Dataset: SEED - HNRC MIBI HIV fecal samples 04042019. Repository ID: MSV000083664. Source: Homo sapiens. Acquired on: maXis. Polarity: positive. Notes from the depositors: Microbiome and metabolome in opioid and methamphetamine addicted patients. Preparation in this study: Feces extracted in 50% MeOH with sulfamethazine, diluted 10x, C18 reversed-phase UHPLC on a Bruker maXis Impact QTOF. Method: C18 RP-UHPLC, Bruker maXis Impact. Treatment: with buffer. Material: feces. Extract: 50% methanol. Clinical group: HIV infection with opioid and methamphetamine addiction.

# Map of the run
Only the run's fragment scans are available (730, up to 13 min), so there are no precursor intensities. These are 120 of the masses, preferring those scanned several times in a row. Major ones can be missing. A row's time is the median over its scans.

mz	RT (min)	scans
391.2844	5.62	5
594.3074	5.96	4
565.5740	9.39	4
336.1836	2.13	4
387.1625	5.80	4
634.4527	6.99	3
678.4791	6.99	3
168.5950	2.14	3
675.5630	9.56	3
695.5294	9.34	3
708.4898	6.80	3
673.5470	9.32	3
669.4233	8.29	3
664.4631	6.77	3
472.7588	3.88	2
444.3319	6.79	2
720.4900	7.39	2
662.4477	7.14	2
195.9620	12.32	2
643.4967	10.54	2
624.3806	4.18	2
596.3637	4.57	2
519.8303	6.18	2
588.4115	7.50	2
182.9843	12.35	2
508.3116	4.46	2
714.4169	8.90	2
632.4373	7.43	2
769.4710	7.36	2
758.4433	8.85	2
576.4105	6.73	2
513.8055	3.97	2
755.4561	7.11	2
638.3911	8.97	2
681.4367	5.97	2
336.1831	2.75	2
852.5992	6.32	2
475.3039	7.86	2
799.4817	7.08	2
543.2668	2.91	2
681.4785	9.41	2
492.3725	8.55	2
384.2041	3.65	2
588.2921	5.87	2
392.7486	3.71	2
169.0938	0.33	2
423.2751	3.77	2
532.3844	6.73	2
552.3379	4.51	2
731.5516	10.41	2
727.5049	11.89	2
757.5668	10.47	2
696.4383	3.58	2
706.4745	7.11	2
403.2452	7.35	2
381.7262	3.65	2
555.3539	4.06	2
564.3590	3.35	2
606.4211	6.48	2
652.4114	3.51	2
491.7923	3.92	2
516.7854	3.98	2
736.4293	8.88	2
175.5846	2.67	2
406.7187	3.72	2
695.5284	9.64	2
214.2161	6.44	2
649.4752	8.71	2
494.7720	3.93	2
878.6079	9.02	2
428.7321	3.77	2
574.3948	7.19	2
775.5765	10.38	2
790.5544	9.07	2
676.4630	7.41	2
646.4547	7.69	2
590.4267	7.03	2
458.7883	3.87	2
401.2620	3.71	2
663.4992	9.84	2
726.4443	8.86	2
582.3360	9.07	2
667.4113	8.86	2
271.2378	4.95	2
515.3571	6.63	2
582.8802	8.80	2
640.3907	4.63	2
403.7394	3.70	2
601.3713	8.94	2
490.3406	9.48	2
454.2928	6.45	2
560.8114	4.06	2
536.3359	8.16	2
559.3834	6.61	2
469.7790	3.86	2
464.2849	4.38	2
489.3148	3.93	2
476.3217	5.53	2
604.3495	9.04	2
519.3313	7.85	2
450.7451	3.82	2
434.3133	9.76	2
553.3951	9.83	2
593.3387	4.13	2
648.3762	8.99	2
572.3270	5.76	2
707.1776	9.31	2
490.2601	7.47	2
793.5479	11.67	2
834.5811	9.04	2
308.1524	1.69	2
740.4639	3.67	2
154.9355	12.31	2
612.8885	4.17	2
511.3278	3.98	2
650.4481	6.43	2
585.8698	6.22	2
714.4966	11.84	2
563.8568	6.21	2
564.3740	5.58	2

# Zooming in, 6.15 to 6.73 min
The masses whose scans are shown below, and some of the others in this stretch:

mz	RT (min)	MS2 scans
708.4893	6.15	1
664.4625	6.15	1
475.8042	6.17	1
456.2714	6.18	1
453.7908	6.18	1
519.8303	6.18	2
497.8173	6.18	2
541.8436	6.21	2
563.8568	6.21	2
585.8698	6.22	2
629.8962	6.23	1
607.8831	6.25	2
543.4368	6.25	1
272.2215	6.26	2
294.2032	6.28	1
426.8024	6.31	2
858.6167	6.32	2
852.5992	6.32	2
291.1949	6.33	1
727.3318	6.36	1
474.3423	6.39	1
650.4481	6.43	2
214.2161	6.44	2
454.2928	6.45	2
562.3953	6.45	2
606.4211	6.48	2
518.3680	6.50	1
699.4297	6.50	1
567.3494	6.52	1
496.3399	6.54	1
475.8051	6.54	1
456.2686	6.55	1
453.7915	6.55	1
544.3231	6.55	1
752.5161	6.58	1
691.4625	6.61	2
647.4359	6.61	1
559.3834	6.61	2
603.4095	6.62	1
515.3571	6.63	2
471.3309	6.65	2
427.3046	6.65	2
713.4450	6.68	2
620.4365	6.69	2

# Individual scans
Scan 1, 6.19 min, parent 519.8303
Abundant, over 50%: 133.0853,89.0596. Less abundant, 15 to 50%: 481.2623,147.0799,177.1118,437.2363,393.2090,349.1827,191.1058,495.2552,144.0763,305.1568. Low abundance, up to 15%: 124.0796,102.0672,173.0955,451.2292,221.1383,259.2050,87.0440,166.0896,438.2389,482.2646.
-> By mass alone: 144.0763 C5H10N3O2+, 89.0596 C4H9O2+, 87.0440 C4H7O2+. Often a marker: 89.0596 (polyethylene glycol unit); isomers are possible.

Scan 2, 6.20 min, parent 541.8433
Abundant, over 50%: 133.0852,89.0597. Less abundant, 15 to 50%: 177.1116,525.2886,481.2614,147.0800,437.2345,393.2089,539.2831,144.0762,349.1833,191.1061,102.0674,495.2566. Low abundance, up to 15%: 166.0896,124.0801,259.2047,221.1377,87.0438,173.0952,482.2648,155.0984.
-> By mass alone: 144.0762 C5H10N3O2+, 89.0597 C4H9O2+, 87.0438 C4H7O2+. Often a marker: 89.0597 (polyethylene glycol unit); isomers are possible.

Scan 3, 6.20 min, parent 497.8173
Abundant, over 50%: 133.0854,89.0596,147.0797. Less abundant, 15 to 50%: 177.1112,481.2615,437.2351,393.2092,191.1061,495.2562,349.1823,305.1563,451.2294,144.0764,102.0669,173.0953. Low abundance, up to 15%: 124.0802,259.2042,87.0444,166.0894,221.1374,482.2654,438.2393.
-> By mass alone: 144.0764 C5H10N3O2+, 89.0596 C4H9O2+, 87.0444 C4H7O2+. Often a marker: 89.0596 (polyethylene glycol unit); isomers are possible.

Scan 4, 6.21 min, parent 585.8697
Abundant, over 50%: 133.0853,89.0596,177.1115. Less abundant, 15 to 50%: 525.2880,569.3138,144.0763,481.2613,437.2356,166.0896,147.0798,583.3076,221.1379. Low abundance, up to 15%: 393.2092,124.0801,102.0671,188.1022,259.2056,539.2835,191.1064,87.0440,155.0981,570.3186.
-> By mass alone: 144.0763 C5H10N3O2+, 89.0596 C4H9O2+, 87.0440 C4H7O2+. Often a marker: 89.0596 (polyethylene glycol unit); isomers are possible.

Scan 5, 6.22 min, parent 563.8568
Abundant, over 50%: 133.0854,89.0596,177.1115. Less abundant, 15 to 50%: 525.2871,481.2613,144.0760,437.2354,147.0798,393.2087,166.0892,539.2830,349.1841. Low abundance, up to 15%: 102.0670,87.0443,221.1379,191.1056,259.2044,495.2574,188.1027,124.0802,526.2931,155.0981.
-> By mass alone: 144.0760 C5H10N3O2+, 89.0596 C4H9O2+, 87.0443 C4H7O2+. Often a marker: 89.0596 (polyethylene glycol unit); isomers are possible.

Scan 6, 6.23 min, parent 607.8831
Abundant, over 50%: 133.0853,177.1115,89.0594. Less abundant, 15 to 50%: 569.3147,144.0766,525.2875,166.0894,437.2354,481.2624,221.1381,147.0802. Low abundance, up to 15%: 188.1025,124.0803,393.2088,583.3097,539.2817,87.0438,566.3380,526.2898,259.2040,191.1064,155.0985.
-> By mass alone: 144.0766 C5H10N3O2+, 89.0594 C4H9O2+, 87.0438 C4H7O2+. Often a marker: 89.0594 (polyethylene glycol unit); isomers are possible.

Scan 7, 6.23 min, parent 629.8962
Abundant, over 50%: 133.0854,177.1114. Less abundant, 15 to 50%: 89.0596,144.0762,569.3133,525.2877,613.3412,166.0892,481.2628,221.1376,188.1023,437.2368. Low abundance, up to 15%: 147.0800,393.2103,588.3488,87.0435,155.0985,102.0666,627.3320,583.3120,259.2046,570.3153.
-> By mass alone: 144.0762 C5H10N3O2+, 89.0596 C4H9O2+, 87.0435 C4H7O2+. Often a marker: 89.0596 (polyethylene glycol unit); isomers are possible.

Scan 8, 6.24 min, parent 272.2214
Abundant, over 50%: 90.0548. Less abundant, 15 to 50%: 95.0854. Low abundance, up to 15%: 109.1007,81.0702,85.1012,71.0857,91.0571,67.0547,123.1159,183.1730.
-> Composition C15H30NO3+; not identified further. Class: Carboxylic acids and derivatives.
Annotated peaks:
109.1007 = C8H13+
95.0854 = C7H11+
90.0548 = C3H8NO2+
85.1012 = C6H13+
81.0702 = C6H9+
71.0857 = C5H11+

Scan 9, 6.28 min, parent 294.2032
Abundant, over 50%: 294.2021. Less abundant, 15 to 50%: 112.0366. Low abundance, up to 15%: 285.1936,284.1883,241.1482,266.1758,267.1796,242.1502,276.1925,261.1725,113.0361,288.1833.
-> [M+Na]+ of C15H29NO3; probably N-Dodecanoyl-N-methylglycine, CCCCCCCCCCCC(=O)N(C)CC(=O)O or a near isomer.

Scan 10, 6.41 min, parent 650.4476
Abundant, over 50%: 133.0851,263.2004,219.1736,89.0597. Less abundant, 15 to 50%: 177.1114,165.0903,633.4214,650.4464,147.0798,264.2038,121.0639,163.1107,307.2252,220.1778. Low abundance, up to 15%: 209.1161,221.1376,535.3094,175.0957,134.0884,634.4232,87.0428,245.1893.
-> [M+NH4]+ of C33H60O11; a weak lead is CCCCCCCCOc1ccc(COCCOCCOCCOCCOCCOCCOCCOCCOCCO)cc1 or something close to it. Class: Benzene and substituted derivatives.
Annotated peaks:
650.4464 = C33H64NO11+ precursor
633.4214 = C33H61O11+
535.3094 = C26H47O11+
307.2252 = C19H31O3+
263.2004 = C17H27O2+
245.1893 = C17H25O+
221.1376 = C10H21O5+
219.1736 = C15H23O+
209.1161 = C12H17O3+
177.1114 = C8H17O4+
175.0957 = C8H15O4+
165.0903 = C10H13O2+
163.1107 = C11H15O+
147.0798 = C10H11O+
121.0639 = C8H9O+
89.0597 = C4H9O2+
87.0428 = C4H7O2+

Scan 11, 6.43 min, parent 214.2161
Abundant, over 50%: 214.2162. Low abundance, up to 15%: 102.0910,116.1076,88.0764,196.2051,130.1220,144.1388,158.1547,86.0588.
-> C13H28NO+; most likely C13H27NO as [M+H]+. No structure assigned. A better scan would help confirm this.
Possible structures for C13H27NO [M+H]+ (probability):
N-heptylhexanamide, CCCCCCCNC(=O)CCCCC (32%)
N-(5-methylhexyl)hexanamide, CCCCCC(=O)NCCCCC(C)C (6%)
N-methyldodecanamide, CCCCCCCCCCCC(=O)NC (5%)
none of these (57%)
Annotated peaks:
214.2162 = C13H28NO+ precursor
196.2051 = C13H26N+
144.1388 = C8H18NO+
130.1220 = C7H16NO+
116.1076 = C6H14NO+
102.0910 = C5H12NO+

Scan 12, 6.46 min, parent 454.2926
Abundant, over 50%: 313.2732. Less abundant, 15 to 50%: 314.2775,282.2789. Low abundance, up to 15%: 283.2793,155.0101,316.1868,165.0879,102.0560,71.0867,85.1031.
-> LPE 16:0, C21H44NO7P, [M+H]+; lysophosphatidylethanolamine by its class-specific fragments.
Annotated peaks:
316.1868 = C12H31NO6P+
313.2732 = C19H37O3+
282.2789 = C18H36NO+
155.0101 = C3H8O5P+

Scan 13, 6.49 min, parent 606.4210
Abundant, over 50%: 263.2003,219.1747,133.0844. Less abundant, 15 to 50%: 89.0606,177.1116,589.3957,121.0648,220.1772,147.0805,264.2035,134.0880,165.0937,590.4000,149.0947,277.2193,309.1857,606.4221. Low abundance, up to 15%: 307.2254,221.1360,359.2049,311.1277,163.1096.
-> C31H60NO10+; most likely C31H56O10 as [M+NH4]+. No structure assigned.
Possible structures for C31H56O10 [M+NH4]+ (probability):
CCCCCCCc1ccc(OCCOCCOCCOCCOCCOCCOCCOCCOCCO)cc1 (in silico) (11%)
CC(C)CC(C)(C)c1ccc(OCCOCCOCCOCCOCCOCCOCCOCCOCCO)cc1 (in silico) (6%)
none of these (83%)
Annotated peaks:
606.4221 = C31H60NO10+ precursor
359.2049 = C18H31O7+
311.1277 = C19H19O4+
307.2254 = C19H31O3+
263.2003 = C17H27O2+
219.1747 = C15H23O+
177.1116 = C8H17O4+
149.0947 = C10H13O+
147.0805 = C10H11O+
121.0648 = C8H9O+

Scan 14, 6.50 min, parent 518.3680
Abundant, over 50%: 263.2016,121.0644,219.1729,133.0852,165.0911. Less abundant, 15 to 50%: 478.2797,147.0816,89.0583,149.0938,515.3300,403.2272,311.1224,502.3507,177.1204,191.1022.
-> Tentative composition C27H52NO8+. A better scan would help confirm this.

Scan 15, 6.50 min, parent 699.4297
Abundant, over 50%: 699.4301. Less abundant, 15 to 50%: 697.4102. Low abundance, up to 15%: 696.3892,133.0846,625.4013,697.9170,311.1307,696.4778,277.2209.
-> Tentative composition C35H64NaO12+. Another ion of the same compound would help confirm this.

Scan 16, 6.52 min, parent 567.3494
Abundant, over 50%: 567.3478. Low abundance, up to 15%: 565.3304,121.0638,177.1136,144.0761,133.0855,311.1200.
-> Composition C29H52NaO9+; not identified further. Another ion of the same compound would help confirm this.

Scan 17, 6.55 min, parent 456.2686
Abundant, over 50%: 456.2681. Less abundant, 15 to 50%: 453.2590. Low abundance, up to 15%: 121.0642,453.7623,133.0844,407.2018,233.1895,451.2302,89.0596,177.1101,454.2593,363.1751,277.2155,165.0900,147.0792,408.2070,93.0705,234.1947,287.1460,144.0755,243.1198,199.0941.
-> By mass alone: 121.0642 C8H9O+, 89.0596 C4H9O2+. Often a marker: 89.0596 (polyethylene glycol unit); isomers are possible.

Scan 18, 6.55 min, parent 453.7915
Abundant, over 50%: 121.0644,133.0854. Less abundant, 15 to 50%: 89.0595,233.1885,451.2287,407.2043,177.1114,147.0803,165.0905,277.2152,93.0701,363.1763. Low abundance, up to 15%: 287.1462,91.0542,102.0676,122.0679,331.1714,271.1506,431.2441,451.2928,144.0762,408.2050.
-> By mass alone: 144.0762 C5H10N3O2+, 121.0644 C8H9O+, 93.0701 C7H9+, 91.0542 C7H7+, 89.0595 C4H9O2+. Often a marker: 89.0595 (polyethylene glycol unit); isomers are possible.

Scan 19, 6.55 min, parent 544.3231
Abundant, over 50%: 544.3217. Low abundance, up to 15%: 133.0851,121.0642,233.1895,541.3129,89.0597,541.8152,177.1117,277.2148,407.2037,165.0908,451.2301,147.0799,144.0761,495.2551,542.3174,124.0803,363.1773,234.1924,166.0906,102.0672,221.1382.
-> By mass alone: 165.0908 C10H13O2+, 144.0761 C5H10N3O2+, 121.0642 C8H9O+, 89.0597 C4H9O2+. Often a marker: 89.0597 (polyethylene glycol unit); isomers are possible.

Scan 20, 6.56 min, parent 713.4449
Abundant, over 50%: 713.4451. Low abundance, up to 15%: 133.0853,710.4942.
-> C36H66NaO12+; most likely C36H66O12 as [M+Na]+. No structure assigned. Another ion of the same compound would help confirm this.

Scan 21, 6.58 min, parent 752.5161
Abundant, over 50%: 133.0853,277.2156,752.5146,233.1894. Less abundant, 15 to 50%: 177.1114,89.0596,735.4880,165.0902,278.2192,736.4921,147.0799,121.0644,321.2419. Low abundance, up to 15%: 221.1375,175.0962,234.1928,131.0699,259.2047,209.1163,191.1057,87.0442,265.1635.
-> [M+NH4]+ of C38H70O13; a weak lead is CC(C)(C)CC(C)(C)c1ccc(OCCOCCOCCOCCOCCOCCOCCOCCOCCOCCOCCOCCO)cc1 or something close to it.
Possible structures for C38H70O13 [M+NH4]+ (probability):
CC(C)(C)CC(C)(C)c1ccc(OCCOCCOCCOCCOCCOCCOCCOCCOCCOCCOCCOCCO)cc1 (30%)
CCCCCCCCc1ccc(OCCOCCOCCOCCOCCOCCOCCOCCOCCOCCOCCOCCO)cc1 (12%)
none of these (58%)
Annotated peaks:
752.5146 = C38H74NO13+ precursor
735.4880 = C38H71O13+
321.2419 = C20H33O3+
277.2156 = C18H29O2+
265.1635 = C12H25O6+
259.2047 = C18H27O+
233.1894 = C16H25O+
221.1375 = C10H21O5+
209.1163 = C12H17O3+
191.1057 = C12H15O2+
177.1114 = C8H17O4+
175.0962 = C8H15O4+
165.0902 = C10H13O2+
147.0799 = C10H11O+
131.0699 = C6H11O3+
121.0644 = C8H9O+
89.0596 = C4H9O2+
87.0442 = C4H7O2+

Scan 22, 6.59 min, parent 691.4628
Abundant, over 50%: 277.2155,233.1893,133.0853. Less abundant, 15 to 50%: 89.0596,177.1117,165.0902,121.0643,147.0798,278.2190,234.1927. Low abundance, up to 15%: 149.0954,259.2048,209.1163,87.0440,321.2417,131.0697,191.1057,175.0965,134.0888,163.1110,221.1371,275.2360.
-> Composition C36H67O12+; not identified further.
Annotated peaks:
321.2417 = C20H33O3+
277.2155 = C18H29O2+
275.2360 = C19H31O+
259.2048 = C18H27O+
233.1893 = C16H25O+
221.1371 = C10H21O5+
209.1163 = C12H17O3+
191.1057 = C12H15O2+
177.1117 = C8H17O4+
175.0965 = C8H15O4+
165.0902 = C10H13O2+
163.1110 = C11H15O+
149.0954 = C10H13O+
147.0798 = C10H11O+
131.0697 = C6H11O3+
121.0643 = C8H9O+
89.0596 = C4H9O2+
87.0440 = C4H7O2+

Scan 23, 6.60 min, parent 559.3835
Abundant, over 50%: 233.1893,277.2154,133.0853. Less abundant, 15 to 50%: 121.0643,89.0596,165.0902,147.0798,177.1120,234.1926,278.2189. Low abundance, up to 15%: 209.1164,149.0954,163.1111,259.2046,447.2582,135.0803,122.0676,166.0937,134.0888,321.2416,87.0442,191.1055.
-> C30H55O9+; most likely C30H54O9 as [M+H]+. No structure assigned.
Possible structures for C30H54O9 [M+H]+ (probability):
Anapoe-X-114, CC(C)(C)CC(C)(C)c1ccc(OCCOCCOCCOCCOCCOCCOCCOCCO)cc1 (38%)
CCCCCCCCc1ccc(OCCOCCOCCOCCOCCOCCOCCOCCO)cc1 (15%)
none of these (47%)
Annotated peaks:
447.2582 = C22H39O9+
321.2416 = C20H33O3+
277.2154 = C18H29O2+
259.2046 = C18H27O+
233.1893 = C16H25O+
209.1164 = C12H17O3+
191.1055 = C12H15O2+
177.1120 = C8H17O4+
165.0902 = C10H13O2+
163.1111 = C11H15O+
149.0954 = C10H13O+
147.0798 = C10H11O+
135.0803 = C9H11O+
121.0643 = C8H9O+
89.0596 = C4H9O2+
87.0442 = C4H7O2+

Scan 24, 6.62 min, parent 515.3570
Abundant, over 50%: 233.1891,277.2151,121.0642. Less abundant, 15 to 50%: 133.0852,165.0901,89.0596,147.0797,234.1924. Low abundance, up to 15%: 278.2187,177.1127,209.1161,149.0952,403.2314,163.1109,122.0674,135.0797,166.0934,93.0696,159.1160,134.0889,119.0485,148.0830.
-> Tentatively CC(C)(C)CC(C)(C)c1ccc(OCCOCCOCCOCCOCCOCCOCCO)cc1 (C28H50O8, [M+H]+). Class: Benzene and substituted derivatives.
Possible structures for C28H50O8 [M+H]+ (probability):
CC(C)(C)CC(C)(C)c1ccc(OCCOCCOCCOCCOCCOCCOCCO)cc1 (65%)
CCCCCCCCc1ccc(OCCOCCOCCOCCOCCOCCOCCO)cc1 (3%)
none of these (32%)
Annotated peaks:
403.2314 = C20H35O8+
277.2151 = C18H29O2+
233.1891 = C16H25O+
209.1161 = C12H17O3+
165.0901 = C10H13O2+
163.1109 = C11H15O+
149.0952 = C10H13O+
147.0797 = C10H11O+
135.0797 = C9H11O+
121.0642 = C8H9O+
93.0696 = C7H9+

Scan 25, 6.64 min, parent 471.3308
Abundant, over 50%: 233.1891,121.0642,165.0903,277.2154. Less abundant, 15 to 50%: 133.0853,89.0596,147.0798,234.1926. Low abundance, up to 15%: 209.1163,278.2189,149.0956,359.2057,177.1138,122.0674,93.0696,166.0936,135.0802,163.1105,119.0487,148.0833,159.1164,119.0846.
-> Tentatively CC(C)(C)CC(C)(C)c1ccc(OCCOCCOCCOCCOCCOCCO)cc1 (C26H46O7, [M+H]+). Class: Benzene and substituted derivatives.
Possible structures for C26H46O7 [M+H]+ (probability):
CC(C)(C)CC(C)(C)c1ccc(OCCOCCOCCOCCOCCOCCO)cc1 (64%)
none of these (36%)
Annotated peaks:
359.2057 = C18H31O7+
277.2154 = C18H29O2+
233.1891 = C16H25O+
209.1163 = C12H17O3+
165.0903 = C10H13O2+
163.1105 = C11H15O+
159.1164 = C12H15+
149.0956 = C10H13O+
147.0798 = C10H11O+
135.0802 = C9H11O+
121.0642 = C8H9O+
119.0846 = C9H11+
119.0487 = C8H7O+
93.0696 = C7H9+

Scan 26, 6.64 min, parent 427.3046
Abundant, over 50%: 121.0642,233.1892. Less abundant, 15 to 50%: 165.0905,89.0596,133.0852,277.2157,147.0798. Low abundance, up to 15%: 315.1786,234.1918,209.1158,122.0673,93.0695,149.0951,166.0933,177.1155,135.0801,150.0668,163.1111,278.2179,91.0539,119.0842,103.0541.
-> Tentatively CC(C)(C)CC(C)(C)c1ccc(OCCOCCOCCOCCOCCO)cc1 (C24H42O6, [M+H]+). Class: Benzene and substituted derivatives.
Possible structures for C24H42O6 [M+H]+ (probability):
CC(C)(C)CC(C)(C)c1ccc(OCCOCCOCCOCCOCCO)cc1 (66%)
CCCCCC(C)(C)c1ccc(OCCOCCOCCOCCOCCO)cc1 (4%)
none of these (30%)
Annotated peaks:
315.1786 = C16H27O6+
277.2157 = C18H29O2+
233.1892 = C16H25O+
209.1158 = C12H17O3+
165.0905 = C10H13O2+
163.1111 = C11H15O+
149.0951 = C10H13O+
147.0798 = C10H11O+
135.0801 = C9H11O+
121.0642 = C8H9O+
93.0695 = C7H9+

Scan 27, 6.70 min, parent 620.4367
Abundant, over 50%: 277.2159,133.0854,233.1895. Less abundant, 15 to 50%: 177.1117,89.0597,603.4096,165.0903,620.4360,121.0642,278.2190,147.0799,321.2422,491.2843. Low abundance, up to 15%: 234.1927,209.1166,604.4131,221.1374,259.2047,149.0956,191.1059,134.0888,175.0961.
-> C32H62NO10+; most likely C32H58O10 as [M+NH4]+. No structure assigned. Class: Benzene and substituted derivatives.
Possible structures for C32H58O10 [M+NH4]+ (probability):
Igepal CA, CC(C)(C)CC(C)(C)c1ccc(OCCOCCOCCOCCOCCOCCOCCOCCOCCO)cc1 (44%)
CCCCCCCCc1ccc(OCCOCCOCCOCCOCCOCCOCCOCCOCCO)cc1 (14%)
none of these (42%)
Annotated peaks:
620.4360 = C32H62NO10+ precursor
603.4096 = C32H59O10+
491.2843 = C24H43O10+
321.2422 = C20H33O3+
277.2159 = C18H29O2+
259.2047 = C18H27O+
233.1895 = C16H25O+
221.1374 = C10H21O5+
209.1166 = C12H17O3+
191.1059 = C12H15O2+
177.1117 = C8H17O4+
175.0961 = C8H15O4+
165.0903 = C10H13O2+
149.0956 = C10H13O+
147.0799 = C10H11O+
121.0642 = C8H9O+
89.0597 = C4H9O2+

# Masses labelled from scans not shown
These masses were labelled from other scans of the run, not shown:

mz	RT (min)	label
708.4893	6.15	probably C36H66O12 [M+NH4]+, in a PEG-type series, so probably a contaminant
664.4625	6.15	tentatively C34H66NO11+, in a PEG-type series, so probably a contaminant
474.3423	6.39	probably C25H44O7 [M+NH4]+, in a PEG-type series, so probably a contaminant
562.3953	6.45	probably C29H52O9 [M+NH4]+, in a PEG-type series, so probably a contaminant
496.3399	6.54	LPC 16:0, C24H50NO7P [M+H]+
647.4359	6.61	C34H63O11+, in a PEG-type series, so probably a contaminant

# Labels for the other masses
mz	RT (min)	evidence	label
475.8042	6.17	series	likely an ethoxylated polymer, in a series with steps of C2H4O
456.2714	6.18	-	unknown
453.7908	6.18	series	likely an ethoxylated polymer, in a series with steps of C2H4O
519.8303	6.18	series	likely an ethoxylated polymer, in a series with steps of C2H4O
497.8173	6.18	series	likely an ethoxylated polymer, in a series with steps of C2H4O
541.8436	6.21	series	likely an ethoxylated polymer, in a series with steps of C2H4O
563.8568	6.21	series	likely an ethoxylated polymer, in a series with steps of C2H4O
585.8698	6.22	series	likely an ethoxylated polymer, in a series with steps of C2H4O
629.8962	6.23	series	likely an ethoxylated polymer, in a series with steps of C2H4O
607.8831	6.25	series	likely an ethoxylated polymer, in a series with steps of C2H4O
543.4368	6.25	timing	probably [2M+H]+ of the molecule that gives 294.2032 (likely N-Dodecanoyl-N-methylglycine or an isomer), usually a lab contaminant
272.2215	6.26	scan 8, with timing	probably [M+H]+ of the molecule that gives 294.2032 (likely N-Dodecanoyl-N-methylglycine or an isomer), usually a lab contaminant
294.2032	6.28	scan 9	likely N-Dodecanoyl-N-methylglycine or an isomer, C15H29NO3 [M+Na]+, usually a lab contaminant
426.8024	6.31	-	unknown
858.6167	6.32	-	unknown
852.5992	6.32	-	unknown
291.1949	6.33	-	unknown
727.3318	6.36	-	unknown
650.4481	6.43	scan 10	tentatively CCCCCCCCOc1ccc(COCCOCCOCCOCCOCCOCCOCCOCCOCCO)cc1 or an isomer, C33H60O11 [M+NH4]+, usually a lab contaminant
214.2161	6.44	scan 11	probably C13H27NO [M+H]+
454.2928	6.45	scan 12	LPE 16:0, C21H44NO7P [M+H]+
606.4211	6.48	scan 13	probably C31H56O10 [M+NH4]+, in a PEG-type series, so probably a contaminant
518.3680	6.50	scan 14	tentatively C27H52NO8+, in a PEG-type series, so probably a contaminant
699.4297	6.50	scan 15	tentatively C35H64NaO12+
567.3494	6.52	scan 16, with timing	probably [M+Na]+ of the molecule that gives 562.3953 (C29H52O9), in a PEG-type series, so probably a contaminant
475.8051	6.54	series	likely an ethoxylated polymer, in a series with steps of C2H4O
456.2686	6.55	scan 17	unknown
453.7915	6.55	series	likely an ethoxylated polymer, in a series with steps of C2H4O
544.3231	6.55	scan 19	unknown
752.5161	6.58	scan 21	tentatively CC(C)(C)CC(C)(C)c1ccc(OCCOCCOCCOCCOCCOCCOCCOCCOCCOCCOCCOCCO)cc1 or an isomer, C38H70O13 [M+NH4]+, usually a lab contaminant
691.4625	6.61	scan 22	C36H67O12+, in a PEG-type series, so probably a contaminant
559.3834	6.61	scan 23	probably C30H54O9 [M+H]+, in a PEG-type series, so probably a contaminant
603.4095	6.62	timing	probably [M+H]+ of the molecule that gives 620.4365 (C32H58O10), in a PEG-type series, so probably a contaminant
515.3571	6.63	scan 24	tentatively CC(C)(C)CC(C)(C)c1ccc(OCCOCCOCCOCCOCCOCCOCCO)cc1, C28H50O8 [M+H]+, usually a lab contaminant
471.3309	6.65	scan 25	tentatively CC(C)(C)CC(C)(C)c1ccc(OCCOCCOCCOCCOCCOCCO)cc1, C26H46O7 [M+H]+, usually a lab contaminant
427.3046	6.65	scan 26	tentatively CC(C)(C)CC(C)(C)c1ccc(OCCOCCOCCOCCOCCO)cc1, C24H42O6 [M+H]+, usually a lab contaminant
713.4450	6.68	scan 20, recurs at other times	probably C36H66O12 [M+Na]+ (perhaps background, or a peak's tail)
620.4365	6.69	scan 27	probably C32H58O10 [M+NH4]+, in a PEG-type series, so probably a contaminant

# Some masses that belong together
- At 6.28 min, 3 masses probably come from one molecule, likely N-Dodecanoyl-N-methylglycine or an isomer (C15H29NO3), usually a lab contaminant: 294.2032 [M+Na]+, 272.2215 [M+H]+ and 543.4368 [2M+H]+.
- At 6.45 min, 2 masses probably come from one molecule, C29H52O9, in a PEG-type series, so probably a contaminant: 562.3953 [M+NH4]+ and 567.3494 [M+Na]+.
- At 6.69 min, 2 masses probably come from one molecule, C32H58O10, in a PEG-type series, so probably a contaminant: 620.4365 [M+NH4]+ and 603.4095 [M+H]+.